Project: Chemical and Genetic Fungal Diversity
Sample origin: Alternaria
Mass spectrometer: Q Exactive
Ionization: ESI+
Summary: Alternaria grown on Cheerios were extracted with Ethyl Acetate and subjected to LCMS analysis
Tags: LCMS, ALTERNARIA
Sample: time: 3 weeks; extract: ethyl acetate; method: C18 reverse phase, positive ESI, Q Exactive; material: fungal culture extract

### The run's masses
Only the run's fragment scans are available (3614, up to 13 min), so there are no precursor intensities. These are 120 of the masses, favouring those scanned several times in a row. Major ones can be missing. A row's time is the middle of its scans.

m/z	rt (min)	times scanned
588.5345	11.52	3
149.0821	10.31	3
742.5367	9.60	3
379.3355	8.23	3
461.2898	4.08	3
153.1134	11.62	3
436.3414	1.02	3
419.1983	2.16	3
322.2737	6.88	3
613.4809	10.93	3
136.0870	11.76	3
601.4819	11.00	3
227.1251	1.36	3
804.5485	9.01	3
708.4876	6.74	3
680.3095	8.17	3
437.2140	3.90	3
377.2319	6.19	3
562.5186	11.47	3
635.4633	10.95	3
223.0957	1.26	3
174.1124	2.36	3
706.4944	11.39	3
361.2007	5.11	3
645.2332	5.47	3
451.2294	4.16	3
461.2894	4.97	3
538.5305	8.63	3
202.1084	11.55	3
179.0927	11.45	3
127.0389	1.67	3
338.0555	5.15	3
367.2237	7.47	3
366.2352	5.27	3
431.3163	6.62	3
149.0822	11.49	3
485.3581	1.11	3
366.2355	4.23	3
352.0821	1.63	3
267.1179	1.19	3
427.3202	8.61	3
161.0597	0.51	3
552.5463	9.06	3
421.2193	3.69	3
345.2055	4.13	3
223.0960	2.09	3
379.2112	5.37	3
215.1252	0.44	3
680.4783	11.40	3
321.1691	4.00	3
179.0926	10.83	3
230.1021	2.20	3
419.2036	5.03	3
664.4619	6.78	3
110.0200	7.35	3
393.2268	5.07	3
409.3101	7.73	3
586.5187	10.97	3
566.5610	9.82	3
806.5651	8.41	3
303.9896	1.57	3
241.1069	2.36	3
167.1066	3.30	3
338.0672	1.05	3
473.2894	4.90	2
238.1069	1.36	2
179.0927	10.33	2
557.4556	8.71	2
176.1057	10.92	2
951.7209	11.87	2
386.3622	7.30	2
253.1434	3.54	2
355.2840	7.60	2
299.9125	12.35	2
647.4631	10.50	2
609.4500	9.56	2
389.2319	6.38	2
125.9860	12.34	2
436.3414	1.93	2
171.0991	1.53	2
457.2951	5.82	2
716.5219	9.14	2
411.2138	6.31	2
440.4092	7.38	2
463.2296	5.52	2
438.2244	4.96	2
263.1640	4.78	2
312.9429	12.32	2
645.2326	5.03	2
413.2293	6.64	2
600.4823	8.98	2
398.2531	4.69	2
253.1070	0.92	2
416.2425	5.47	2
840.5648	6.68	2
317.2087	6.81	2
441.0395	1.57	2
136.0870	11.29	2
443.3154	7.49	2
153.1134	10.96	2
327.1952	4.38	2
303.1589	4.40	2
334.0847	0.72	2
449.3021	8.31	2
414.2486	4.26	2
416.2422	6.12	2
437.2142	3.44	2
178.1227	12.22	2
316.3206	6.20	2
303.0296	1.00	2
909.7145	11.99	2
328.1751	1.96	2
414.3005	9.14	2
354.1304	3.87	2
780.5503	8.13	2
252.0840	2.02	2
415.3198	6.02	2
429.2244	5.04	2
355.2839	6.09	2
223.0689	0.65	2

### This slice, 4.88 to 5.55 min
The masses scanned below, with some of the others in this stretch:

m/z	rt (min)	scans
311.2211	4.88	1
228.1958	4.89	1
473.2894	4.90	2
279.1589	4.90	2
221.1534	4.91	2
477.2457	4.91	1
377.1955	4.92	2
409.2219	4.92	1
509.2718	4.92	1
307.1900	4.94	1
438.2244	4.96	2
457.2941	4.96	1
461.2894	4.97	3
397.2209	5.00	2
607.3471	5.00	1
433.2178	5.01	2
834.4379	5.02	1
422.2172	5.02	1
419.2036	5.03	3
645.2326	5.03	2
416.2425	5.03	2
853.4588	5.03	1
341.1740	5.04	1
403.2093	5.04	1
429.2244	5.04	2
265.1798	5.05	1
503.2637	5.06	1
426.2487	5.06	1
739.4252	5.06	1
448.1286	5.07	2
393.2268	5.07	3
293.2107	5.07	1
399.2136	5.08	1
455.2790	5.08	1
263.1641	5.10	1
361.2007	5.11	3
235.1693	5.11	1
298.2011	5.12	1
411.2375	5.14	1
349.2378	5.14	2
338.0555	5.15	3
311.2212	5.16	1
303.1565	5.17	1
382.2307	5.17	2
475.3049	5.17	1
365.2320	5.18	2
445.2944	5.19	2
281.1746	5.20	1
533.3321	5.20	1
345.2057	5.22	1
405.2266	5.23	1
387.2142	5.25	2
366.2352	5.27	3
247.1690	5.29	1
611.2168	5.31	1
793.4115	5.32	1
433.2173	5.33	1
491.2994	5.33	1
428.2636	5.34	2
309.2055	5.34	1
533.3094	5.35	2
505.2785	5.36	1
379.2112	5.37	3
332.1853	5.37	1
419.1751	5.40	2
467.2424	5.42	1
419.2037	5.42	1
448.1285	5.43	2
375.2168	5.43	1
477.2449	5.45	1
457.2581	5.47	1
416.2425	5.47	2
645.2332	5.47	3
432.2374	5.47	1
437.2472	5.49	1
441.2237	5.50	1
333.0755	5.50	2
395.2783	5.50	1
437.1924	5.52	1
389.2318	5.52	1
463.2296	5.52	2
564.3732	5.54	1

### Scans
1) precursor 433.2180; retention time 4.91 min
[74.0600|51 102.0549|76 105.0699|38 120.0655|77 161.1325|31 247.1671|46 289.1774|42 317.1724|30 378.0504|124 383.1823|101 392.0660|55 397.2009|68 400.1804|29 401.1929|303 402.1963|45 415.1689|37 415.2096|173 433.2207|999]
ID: C22H34NaO7+; most likely C22H34O7 as [M+Na]+. No structure assigned.
Annotated peaks: 105.0699: C8H9+; 161.1325: C12H17+; 247.1671: C14H24NaO2+; 289.1774: C16H26NaO3+; 317.1724: C17H26NaO4+; 401.1929: C21H30NaO6+ (CH4O lost); 415.2096: C22H32NaO6+ (H2O lost); 433.2207: C22H34NaO7+ precursor

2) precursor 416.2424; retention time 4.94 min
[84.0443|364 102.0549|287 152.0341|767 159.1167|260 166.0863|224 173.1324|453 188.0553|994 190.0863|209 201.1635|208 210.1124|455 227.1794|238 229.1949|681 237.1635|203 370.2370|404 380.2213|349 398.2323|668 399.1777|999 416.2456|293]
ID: C24H34NO5+; most likely C24H33NO5 as [M+H]+. No structure assigned.
Annotated peaks: 84.0443: C4H6NO+; 102.0549: C4H8NO2+; 152.0341: C7H6NO3+; 159.1167: C12H15+; 166.0863: C9H12NO2+; 173.1324: C13H17+; 188.0553: C7H10NO5+; 190.0863: C11H12NO2+; 201.1635: C15H21+; 210.1124: C11H16NO3+; 227.1794: C17H23+; 229.1949: C17H25+; 237.1635: C18H21+; 370.2370: C23H32NO3+ (CH2O2 lost); 380.2213: C24H30NO3+ (2 H2O lost); 398.2323: C24H32NO4+ (H2O lost); 416.2456: C24H34NO5+ precursor

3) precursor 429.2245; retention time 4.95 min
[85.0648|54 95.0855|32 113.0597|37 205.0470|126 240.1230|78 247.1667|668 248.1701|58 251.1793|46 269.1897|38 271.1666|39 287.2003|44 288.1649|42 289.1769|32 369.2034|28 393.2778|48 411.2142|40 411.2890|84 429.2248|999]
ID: Tentative composition C23H34NaO6+.
Annotated peaks: 85.0648: C5H9O+; 95.0855: C7H11+; 113.0597: C6H9O2+; 205.0470: C9H10NaO4+; 247.1667: C14H24NaO2+; 251.1793: C19H23+; 269.1897: C19H25O+; 271.1666: C16H24NaO2+; 287.2003: C19H27O2+; 289.1769: C16H26NaO3+; 369.2034: C21H30NaO4+ (C2H4O2 lost); 411.2142: C23H32NaO5+ (H2O lost); 429.2248: C23H34NaO6+ precursor

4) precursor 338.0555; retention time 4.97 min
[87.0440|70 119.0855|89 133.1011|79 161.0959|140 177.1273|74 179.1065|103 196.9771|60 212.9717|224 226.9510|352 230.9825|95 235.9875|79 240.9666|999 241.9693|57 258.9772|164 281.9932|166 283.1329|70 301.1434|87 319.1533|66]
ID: Likely inorganic or metal-containing ion.

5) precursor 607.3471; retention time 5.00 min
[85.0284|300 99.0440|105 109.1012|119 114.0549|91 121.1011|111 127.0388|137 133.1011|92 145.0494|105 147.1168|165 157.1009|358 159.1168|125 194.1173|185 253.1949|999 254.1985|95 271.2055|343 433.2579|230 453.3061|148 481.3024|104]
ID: C33H51O10+; most likely C33H50O10 as [M+H]+. No structure assigned. Class: Steroids and steroid derivatives.
Annotated peaks: 85.0284: C4H5O2+; 99.0440: C5H7O2+; 109.1012: C8H13+; 127.0388: C6H7O3+; 133.1011: C10H13+; 145.0494: C6H9O4+; 147.1168: C11H15+; 157.1009: C12H13+; 159.1168: C12H15+; 253.1949: C19H25+; 271.2055: C19H27O+; 433.2579: C25H37O6+; 453.3061: C22H45O9+

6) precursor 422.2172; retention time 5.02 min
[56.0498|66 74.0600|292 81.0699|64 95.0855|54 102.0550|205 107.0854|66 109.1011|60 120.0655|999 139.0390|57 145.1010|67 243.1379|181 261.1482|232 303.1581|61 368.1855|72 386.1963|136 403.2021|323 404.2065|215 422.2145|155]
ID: C22H32NO7+; most likely C22H31NO7 as [M+H]+. No structure assigned. Class: Carboxylic acids and derivatives.
Annotated peaks: 56.0498: C3H6N+; 74.0600: C3H8NO+; 81.0699: C6H9+; 95.0855: C7H11+; 102.0550: C4H8NO2+; 107.0854: C8H11+; 109.1011: C8H13+; 120.0655: C4H10NO3+; 139.0390: C7H7O3+; 145.1010: C11H13+; 243.1379: C16H19O2+; 261.1482: C16H21O3+; 303.1581: C18H23O4+; 368.1855: C22H26NO4+ (3 H2O lost); 386.1963: C22H28NO5+ (2 H2O lost); 404.2065: C22H30NO6+ (H2O lost); 422.2145: C22H32NO7+ precursor

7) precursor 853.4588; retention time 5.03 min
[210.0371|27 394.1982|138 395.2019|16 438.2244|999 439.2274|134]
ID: Appears at about the same time as scan 2, and together they fit one molecule, C24H33NO5, as [M+H]+ there and [2M+Na]+ here. The ion is then C48H66N2NaO10+.
Annotated peaks: 394.1982: C22H29NNaO4+; 438.2244: C24H33NNaO5+

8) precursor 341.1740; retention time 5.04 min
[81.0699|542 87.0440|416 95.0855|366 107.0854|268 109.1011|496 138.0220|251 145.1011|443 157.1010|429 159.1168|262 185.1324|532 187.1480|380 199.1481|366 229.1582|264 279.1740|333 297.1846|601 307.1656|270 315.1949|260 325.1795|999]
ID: Ion formula C21H25O4+; adduct and structure open. This ion alone may not settle the call.
Annotated peaks: 81.0699: C6H9+; 87.0440: C4H7O2+; 95.0855: C7H11+; 107.0854: C8H11+; 109.1011: C8H13+; 145.1011: C11H13+; 157.1010: C12H13+; 159.1168: C12H15+; 185.1324: C14H17+; 187.1480: C14H19+; 199.1481: C15H19+; 229.1582: C16H21O+; 279.1740: C20H23O+ (CH2O3 lost); 297.1846: C20H25O2+ (CO2 lost)

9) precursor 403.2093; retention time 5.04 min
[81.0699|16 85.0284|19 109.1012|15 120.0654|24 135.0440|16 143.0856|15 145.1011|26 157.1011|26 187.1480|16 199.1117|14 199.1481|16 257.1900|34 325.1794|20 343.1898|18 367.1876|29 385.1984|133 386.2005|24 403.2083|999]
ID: Tentative composition C21H32NaO6+.
Annotated peaks: 81.0699: C6H9+; 85.0284: C4H5O2+; 109.1012: C8H13+; 135.0440: C8H7O2+; 143.0856: C11H11+; 145.1011: C11H13+; 157.1011: C12H13+; 187.1480: C14H19+; 199.1117: C14H15O+; 199.1481: C15H19+; 257.1900: C18H25O+; 325.1794: C21H25O3+; 343.1898: C21H27O4+; 385.1984: C21H30NaO5+ (H2O lost); 403.2083: C21H32NaO6+ precursor

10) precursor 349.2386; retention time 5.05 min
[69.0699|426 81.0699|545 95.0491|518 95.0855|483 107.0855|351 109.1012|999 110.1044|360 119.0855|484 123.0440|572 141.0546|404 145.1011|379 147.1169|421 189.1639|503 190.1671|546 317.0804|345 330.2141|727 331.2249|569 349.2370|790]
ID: Tentative composition C21H33O4+.
Annotated peaks: 69.0699: C5H9+; 81.0699: C6H9+; 95.0491: C6H7O+; 95.0855: C7H11+; 107.0855: C8H11+; 109.1012: C8H13+; 119.0855: C9H11+; 123.0440: C7H7O2+; 141.0546: C7H9O3+; 145.1011: C11H13+; 147.1169: C11H15+; 189.1639: C14H21+; 349.2370: C21H33O4+ precursor

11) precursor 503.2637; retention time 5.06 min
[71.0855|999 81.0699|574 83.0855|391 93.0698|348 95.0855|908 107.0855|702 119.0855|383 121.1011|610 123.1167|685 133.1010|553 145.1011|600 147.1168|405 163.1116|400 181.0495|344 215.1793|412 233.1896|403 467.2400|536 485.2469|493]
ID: Tentative composition C28H39O8+.
Annotated peaks: 71.0855: C5H11+; 81.0699: C6H9+; 83.0855: C6H11+; 93.0698: C7H9+; 95.0855: C7H11+; 107.0855: C8H11+; 119.0855: C9H11+; 123.1167: C9H15+; 133.1010: C10H13+; 145.1011: C11H13+; 147.1168: C11H15+; 163.1116: C11H15O+; 181.0495: C9H9O4+; 215.1793: C16H23+; 233.1896: C16H25O+

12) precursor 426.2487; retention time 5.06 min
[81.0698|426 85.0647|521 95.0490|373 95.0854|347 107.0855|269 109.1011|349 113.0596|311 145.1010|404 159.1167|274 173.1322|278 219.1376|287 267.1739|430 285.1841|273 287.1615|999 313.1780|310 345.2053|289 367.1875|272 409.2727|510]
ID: Tentative composition C22H36NO7+. This ion alone may not settle the call.
Annotated peaks: 81.0698: C6H9+; 85.0647: C5H9O+; 95.0490: C6H7O+; 95.0854: C7H11+; 107.0855: C8H11+; 109.1011: C8H13+; 113.0596: C6H9O2+; 145.1010: C11H13+; 159.1167: C12H15+; 173.1322: C13H17+; 219.1376: C14H19O2+; 267.1739: C19H23O+; 285.1841: C19H25O2+; 345.2053: C21H29O4+

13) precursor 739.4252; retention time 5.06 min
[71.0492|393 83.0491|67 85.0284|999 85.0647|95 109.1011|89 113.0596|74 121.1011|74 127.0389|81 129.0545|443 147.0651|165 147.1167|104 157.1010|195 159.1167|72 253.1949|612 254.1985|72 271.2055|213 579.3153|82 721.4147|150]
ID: [M+H]+ of C39H62O13; a weak lead is CC1OC(OC2C(OC3CCC4(C)C(=CCC5C4CCC4(C)C5CC5OC6(CCC(CO)CO6)C(C)C54)C3)OC(CO)C(O)C2O)C(O)C(O)C1O or something close to it. Class: Steroids and steroid derivatives.
Annotated peaks: 71.0492: C4H7O+; 83.0491: C5H7O+; 85.0284: C4H5O2+; 85.0647: C5H9O+; 109.1011: C8H13+; 113.0596: C6H9O2+; 127.0389: C6H7O3+; 129.0545: C6H9O3+; 147.0651: C6H11O4+; 147.1167: C11H15+; 157.1010: C12H13+; 159.1167: C12H15+; 253.1949: C19H25+; 271.2055: C19H27O+; 579.3153: C31H47O10+; 721.4147: C39H61O12+ (H2O lost)

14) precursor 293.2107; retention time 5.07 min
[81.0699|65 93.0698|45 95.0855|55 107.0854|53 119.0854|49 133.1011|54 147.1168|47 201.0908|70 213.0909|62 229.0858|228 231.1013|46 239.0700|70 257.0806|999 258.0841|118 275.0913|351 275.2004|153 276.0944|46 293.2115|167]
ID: Ion formula C18H29O3+; adduct and structure open. Some main peaks are unassigned, so the spectrum may be mixed.

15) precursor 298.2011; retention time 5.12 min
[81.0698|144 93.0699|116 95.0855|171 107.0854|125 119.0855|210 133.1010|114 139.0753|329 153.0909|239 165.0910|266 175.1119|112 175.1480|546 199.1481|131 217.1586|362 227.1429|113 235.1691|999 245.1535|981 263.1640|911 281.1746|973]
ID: Level 3: related to the [M+NH4]+ ion of Isolactarorufin, CC1(C)CC2C(C1)C(C)(O)C13CC1(COC3=O)C2O, with +CH2 (+14.0157 Da). (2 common, 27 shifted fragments) Ion C16H28NO4+, neutral C16H24O4. The link is tentative.
Annotated peaks: 81.0698: C6H9+; 93.0699: C7H9+; 95.0855: C7H11+; 107.0854: C8H11+; 119.0855: C9H11+; 133.1010: C10H13+; 175.1480: C13H19+; 199.1481: C15H19+; 217.1586: C15H21O+; 227.1429: C16H19O+; 235.1691: C15H23O2+ (CH5NO2 lost); 245.1535: C16H21O2+ (2 H2O + NH3 lost); 263.1640: C16H23O3+ (H2O + NH3 lost); 281.1746: C16H25O4+ (NH3 lost)

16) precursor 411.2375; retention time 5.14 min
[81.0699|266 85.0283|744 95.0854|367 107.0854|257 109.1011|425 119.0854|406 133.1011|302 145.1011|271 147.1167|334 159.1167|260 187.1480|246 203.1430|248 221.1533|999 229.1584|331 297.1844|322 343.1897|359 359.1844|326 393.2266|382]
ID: Ion formula C22H35O7+; adduct and structure open.
Annotated peaks: 81.0699: C6H9+; 85.0283: C4H5O2+; 95.0854: C7H11+; 107.0854: C8H11+; 109.1011: C8H13+; 119.0854: C9H11+; 133.1011: C10H13+; 145.1011: C11H13+; 147.1167: C11H15+; 159.1167: C12H15+; 187.1480: C14H19+; 203.1430: C14H19O+; 221.1533: C14H21O2+; 229.1584: C16H21O+; 297.1844: C20H25O2+; 343.1897: C21H27O4+; 359.1844: C21H27O5+; 393.2266: C22H33O6+ (H2O lost)

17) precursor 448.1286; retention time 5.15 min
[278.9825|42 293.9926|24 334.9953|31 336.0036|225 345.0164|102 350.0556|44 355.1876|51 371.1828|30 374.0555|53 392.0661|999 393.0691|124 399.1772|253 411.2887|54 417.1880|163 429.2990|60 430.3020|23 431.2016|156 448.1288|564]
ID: Likely metal adduct ion.

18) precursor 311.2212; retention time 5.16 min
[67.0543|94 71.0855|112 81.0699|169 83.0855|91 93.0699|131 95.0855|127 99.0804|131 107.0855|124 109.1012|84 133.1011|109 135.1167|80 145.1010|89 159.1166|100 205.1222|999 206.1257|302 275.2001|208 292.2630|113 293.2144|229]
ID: Ion formula C18H31O4+; adduct and structure open.

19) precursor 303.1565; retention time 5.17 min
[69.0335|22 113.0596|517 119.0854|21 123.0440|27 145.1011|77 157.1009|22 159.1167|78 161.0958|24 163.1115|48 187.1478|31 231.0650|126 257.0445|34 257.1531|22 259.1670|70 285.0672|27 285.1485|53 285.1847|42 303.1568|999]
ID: Comes out with scan 15, and the two masses fit one molecule, C16H24O4, as [M+NH4]+ there and [M+Na]+ here. [M+Na]+ of C16H24O4; best candidate, uncertain: CC1CCCC=CC2CC(O)CC2C(O)C=CC(=O)O1.
Structure candidates for C16H24O4 [M+Na]+, most likely first: CC1CCCC=CC2CC(O)CC2C(O)C=CC(=O)O1 0.69; CC1CCC2C(C)C(=O)OC34CC23C1CCC(C)(O)O4 0.07; none of these 0.24
Annotated peaks: 69.0335: C4H5O+; 113.0596: C6H9O2+; 119.0854: C9H11+; 123.0440: C7H7O2+; 145.1011: C11H13+; 157.1009: C12H13+; 159.1167: C12H15+; 161.0958: C11H13O+; 163.1115: C11H15O+; 187.1478: C14H19+; 259.1670: C15H24NaO2+ (CO2 lost); 303.1568: C16H24NaO4+ precursor

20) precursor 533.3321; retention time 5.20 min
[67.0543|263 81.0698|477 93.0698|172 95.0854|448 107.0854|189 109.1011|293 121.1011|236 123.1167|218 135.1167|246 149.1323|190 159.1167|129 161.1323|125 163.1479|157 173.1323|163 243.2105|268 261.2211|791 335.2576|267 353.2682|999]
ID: C27H49O10+; most likely C27H48O10 as [M+H]+. No structure assigned. Class: Fatty Acyls.
Annotated peaks: 67.0543: C5H7+; 81.0698: C6H9+; 93.0698: C7H9+; 95.0854: C7H11+; 107.0854: C8H11+; 109.1011: C8H13+; 123.1167: C9H15+; 135.1167: C10H15+; 149.1323: C11H17+; 159.1167: C12H15+; 161.1323: C12H17+; 163.1479: C12H19+; 173.1323: C13H17+; 243.2105: C18H27+; 261.2211: C18H29O+; 335.2576: C21H35O3+; 353.2682: C21H37O4+

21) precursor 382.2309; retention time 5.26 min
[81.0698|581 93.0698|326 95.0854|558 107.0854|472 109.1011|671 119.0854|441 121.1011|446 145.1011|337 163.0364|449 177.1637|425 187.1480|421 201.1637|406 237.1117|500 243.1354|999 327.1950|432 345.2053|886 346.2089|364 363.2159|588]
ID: Tentative composition C21H33O6+. The selected precursor is its M+1 isotope peak.

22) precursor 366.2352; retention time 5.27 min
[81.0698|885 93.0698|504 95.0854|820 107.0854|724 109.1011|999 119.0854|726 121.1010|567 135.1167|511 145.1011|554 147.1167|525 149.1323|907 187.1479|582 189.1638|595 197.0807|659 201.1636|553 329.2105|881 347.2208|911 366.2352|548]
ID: Ion formula C21H33O5+; adduct and structure open. The selected precursor is its M+1 isotope peak.

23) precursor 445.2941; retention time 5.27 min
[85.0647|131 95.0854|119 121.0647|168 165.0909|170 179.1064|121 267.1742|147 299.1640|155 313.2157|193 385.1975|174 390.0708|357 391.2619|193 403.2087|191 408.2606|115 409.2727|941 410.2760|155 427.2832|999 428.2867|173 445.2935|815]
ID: C27H41O5+; most likely C27H40O5 as [M+H]+. No structure assigned.
Annotated peaks: 85.0647: C5H9O+; 95.0854: C7H11+; 121.0647: C8H9O+; 165.0909: C10H13O2+; 179.1064: C11H15O2+; 267.1742: C19H23O+; 299.1640: C19H23O3+; 313.2157: C21H29O2+; 391.2619: C27H35O2+ (3 H2O lost); 409.2727: C27H37O3+ (2 H2O lost); 427.2832: C27H39O4+ (H2O lost); 445.2935: C27H41O5+ precursor

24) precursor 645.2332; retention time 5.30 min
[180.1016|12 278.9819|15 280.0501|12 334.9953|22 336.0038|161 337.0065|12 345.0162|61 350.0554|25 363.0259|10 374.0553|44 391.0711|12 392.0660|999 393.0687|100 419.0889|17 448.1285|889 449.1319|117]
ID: Tentative composition C33H39O13+. The selected precursor is its M+2 isotope peak.

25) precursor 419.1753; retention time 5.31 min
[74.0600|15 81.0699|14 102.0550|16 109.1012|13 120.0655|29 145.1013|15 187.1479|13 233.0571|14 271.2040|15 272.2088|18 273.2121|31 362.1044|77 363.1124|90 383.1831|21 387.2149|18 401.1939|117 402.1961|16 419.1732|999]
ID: Precursor loses C4H8 to 363.1124. Small ions: 145.1013 C11H13+, 120.0655 C4H10NO3+, 109.1012 C8H13+, 102.0550 C4H8NO2+, 81.0699 C6H9+, 74.0600 C3H8NO+. No formula scored well. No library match.

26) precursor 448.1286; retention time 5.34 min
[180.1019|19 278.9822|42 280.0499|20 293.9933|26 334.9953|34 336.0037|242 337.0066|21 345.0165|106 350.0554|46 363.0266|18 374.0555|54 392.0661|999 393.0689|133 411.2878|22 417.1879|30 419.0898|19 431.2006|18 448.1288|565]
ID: Likely metal adduct ion.

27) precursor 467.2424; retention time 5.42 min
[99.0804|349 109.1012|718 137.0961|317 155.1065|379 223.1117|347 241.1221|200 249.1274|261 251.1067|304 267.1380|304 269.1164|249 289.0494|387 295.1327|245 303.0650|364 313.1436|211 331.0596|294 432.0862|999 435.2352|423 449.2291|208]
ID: Tentative composition C28H35O6+.
Annotated peaks: 99.0804: C6H11O+; 109.1012: C8H13+; 137.0961: C9H13O+; 155.1065: C9H15O2+; 223.1117: C16H15O+; 241.1221: C16H17O2+; 249.1274: C18H17O+; 251.1067: C17H15O2+; 267.1380: C18H19O2+; 269.1164: C17H17O3+; 295.1327: C19H19O3+; 313.1436: C19H21O4+

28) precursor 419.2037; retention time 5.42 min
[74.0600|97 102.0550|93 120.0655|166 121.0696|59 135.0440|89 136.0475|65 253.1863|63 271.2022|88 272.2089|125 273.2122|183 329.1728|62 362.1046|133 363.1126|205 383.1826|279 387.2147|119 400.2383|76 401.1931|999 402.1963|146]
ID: C21H32NaO7+; most likely C21H32O7 as [M+Na]+. No structure assigned.
Annotated peaks: 135.0440: C8H7O2+; 271.2022: C17H28NaO+; 329.1728: C18H26NaO4+ (C3H6O3 lost); 401.1931: C21H30NaO6+ (H2O lost)

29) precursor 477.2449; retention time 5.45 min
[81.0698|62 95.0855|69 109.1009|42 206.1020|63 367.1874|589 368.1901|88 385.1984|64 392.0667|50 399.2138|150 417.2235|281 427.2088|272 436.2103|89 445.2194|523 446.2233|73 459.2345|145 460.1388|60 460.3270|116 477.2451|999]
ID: C24H38NaO8+; most likely C24H38O8 as [M+Na]+. No structure assigned.
Annotated peaks: 81.0698: C6H9+; 95.0855: C7H11+; 109.1009: C8H13+; 385.1984: C21H30NaO5+ (C3H8O3 lost); 399.2138: C22H32NaO5+ (C2H6O3 lost); 417.2235: C22H34NaO6+ (C2H4O2 lost); 445.2194: C23H34NaO7+ (CH4O lost); 459.2345: C24H36NaO7+ (H2O lost); 477.2451: C24H38NaO8+ precursor

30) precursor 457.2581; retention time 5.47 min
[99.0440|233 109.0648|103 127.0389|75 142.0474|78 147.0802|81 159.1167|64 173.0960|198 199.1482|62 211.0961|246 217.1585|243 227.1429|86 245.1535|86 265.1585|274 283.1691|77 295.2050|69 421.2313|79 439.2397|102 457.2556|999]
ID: Tentative composition C27H37O6+.
Annotated peaks: 99.0440: C5H7O2+; 109.0648: C7H9O+; 127.0389: C6H7O3+; 147.0802: C10H11O+; 159.1167: C12H15+; 173.0960: C12H13O+; 199.1482: C15H19+; 211.0961: C11H15O4+; 217.1585: C15H21O+; 227.1429: C16H19O+; 245.1535: C16H21O2+; 265.1585: C19H21O+; 283.1691: C19H23O2+; 295.2050: C21H27O+; 457.2556: C27H37O6+ precursor

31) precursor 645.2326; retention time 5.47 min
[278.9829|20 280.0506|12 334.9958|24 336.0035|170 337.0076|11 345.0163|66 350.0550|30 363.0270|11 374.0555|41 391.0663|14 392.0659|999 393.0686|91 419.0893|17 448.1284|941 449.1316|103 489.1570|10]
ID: Tentative composition C33H39O13+. The selected precursor is its M+2 isotope peak.

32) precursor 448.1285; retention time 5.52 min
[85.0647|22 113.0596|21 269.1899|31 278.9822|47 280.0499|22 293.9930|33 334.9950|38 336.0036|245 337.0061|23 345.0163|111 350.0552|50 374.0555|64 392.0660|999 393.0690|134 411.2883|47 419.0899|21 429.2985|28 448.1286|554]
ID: Likely metal adduct ion.

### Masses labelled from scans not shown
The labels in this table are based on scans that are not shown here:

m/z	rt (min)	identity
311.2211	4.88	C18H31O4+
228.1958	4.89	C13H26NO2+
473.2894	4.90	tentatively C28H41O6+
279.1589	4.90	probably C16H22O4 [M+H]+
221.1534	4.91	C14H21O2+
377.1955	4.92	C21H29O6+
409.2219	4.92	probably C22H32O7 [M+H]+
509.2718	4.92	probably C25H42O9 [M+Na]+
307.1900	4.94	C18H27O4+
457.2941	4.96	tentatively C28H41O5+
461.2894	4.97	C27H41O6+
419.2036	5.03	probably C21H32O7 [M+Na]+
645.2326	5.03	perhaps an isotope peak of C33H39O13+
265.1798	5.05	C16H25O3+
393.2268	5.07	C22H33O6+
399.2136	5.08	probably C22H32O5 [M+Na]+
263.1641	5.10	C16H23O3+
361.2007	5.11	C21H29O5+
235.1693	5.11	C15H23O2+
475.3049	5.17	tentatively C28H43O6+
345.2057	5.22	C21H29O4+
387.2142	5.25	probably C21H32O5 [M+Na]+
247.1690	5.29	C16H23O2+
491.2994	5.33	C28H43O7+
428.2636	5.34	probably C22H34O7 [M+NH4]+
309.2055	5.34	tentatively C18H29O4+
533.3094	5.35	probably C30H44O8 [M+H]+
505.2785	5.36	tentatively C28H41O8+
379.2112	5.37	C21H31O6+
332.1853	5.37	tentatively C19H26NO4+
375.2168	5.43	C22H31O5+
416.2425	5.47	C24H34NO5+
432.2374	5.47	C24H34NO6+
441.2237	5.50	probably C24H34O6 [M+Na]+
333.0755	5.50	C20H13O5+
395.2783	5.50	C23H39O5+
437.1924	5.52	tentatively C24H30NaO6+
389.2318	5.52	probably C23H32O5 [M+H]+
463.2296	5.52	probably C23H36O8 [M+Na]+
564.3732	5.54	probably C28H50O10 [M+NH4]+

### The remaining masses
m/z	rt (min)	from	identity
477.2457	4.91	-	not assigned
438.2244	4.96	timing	probably [M+Na]+ of the molecule that gives 416.2425 (C24H33NO5)
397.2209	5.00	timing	probably [M+H]+ of the molecule that gives 419.2036 (C21H32O7)
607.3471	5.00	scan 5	probably C33H50O10 [M+H]+
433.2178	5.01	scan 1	probably C22H34O7 [M+Na]+
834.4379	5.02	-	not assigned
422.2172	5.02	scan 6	probably C22H31NO7 [M+H]+
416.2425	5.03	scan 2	probably C24H33NO5 [M+H]+
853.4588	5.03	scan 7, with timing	probably [2M+Na]+ of the molecule that gives 416.2425 (C24H33NO5)
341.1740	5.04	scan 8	probably C21H25O4+
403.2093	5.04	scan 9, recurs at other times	tentatively C21H32NaO6+ (perhaps background, or a peak's tail)
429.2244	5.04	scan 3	tentatively C23H34NaO6+
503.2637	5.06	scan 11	tentatively C28H39O8+
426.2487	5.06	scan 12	tentatively C22H36NO7+
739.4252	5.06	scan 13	tentatively CC1OC(OC2C(OC3CCC4(C)C(=CCC5C4CCC4(C)C5CC5OC6(CCC(CO)CO6)C(C)C54)C3)OC(CO)C(O)C2O)C(O)C(O)C1O or an isomer, C39H62O13 [M+H]+
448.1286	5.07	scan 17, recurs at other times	probably a metal adduct ion (perhaps background, or a peak's tail)
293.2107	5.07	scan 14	probably C18H29O3+ (the spectrum may be mixed)
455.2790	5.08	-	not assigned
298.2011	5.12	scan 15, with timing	probably [M+NH4]+ of the molecule that gives 303.1565 (tentatively CC1CCCC=CC2CC(O)CC2C(O)C=CC(=O)O1)
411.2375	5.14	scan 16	C22H35O7+
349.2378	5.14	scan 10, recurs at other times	tentatively C21H33O4+ (perhaps background, or a peak's tail)
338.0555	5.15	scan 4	probably an inorganic or metal-containing ion
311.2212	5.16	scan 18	probably C18H31O4+
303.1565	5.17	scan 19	tentatively CC1CCCC=CC2CC(O)CC2C(O)C=CC(=O)O1, C16H24O4 [M+Na]+
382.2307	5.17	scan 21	perhaps an isotope peak of C21H33O6+
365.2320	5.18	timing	probably [M+H]+ of the molecule that gives 387.2142 (C21H32O5)
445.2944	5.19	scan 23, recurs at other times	probably C27H40O5 [M+H]+ (perhaps background, or a peak's tail)
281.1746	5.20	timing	probably [M+H]+ of the molecule that gives 303.1565 (tentatively CC1CCCC=CC2CC(O)CC2C(O)C=CC(=O)O1)
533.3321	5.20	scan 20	probably C27H48O10 [M+H]+
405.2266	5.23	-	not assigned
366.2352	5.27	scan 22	perhaps an isotope peak of C21H33O5+
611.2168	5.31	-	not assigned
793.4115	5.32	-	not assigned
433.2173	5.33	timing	probably [M+Na]+ of the molecule that gives 428.2636 (C22H34O7)
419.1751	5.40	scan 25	not assigned
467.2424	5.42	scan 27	tentatively C28H35O6+
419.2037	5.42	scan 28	probably C21H32O7 [M+Na]+
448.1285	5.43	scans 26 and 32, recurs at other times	probably a metal adduct ion (perhaps background, or a peak's tail)
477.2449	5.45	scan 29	probably C24H38O8 [M+Na]+
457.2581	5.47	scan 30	tentatively C27H37O6+
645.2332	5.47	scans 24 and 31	perhaps an isotope peak of C33H39O13+
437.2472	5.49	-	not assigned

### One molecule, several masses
- At 5.03 min, 2 masses probably come from one molecule, C21H32O7: 419.2036 [M+Na]+ and 397.2209 [M+H]+.
- At 5.03 min, 3 masses probably come from one molecule, C24H33NO5: 416.2425 [M+H]+, 438.2244 [M+Na]+ and 853.4588 [2M+Na]+.
- At 5.17 min, 3 masses probably come from one molecule, tentatively CC1CCCC=CC2CC(O)CC2C(O)C=CC(=O)O1 (C16H24O4): 303.1565 [M+Na]+, 281.1746 [M+H]+ and 298.2011 [M+NH4]+.
- At 5.25 min, 2 masses probably come from one molecule, C21H32O5: 387.2142 [M+Na]+ and 365.2320 [M+H]+.
- At 5.34 min, 2 masses probably come from one molecule, C22H34O7: 428.2636 [M+NH4]+ and 433.2173 [M+Na]+.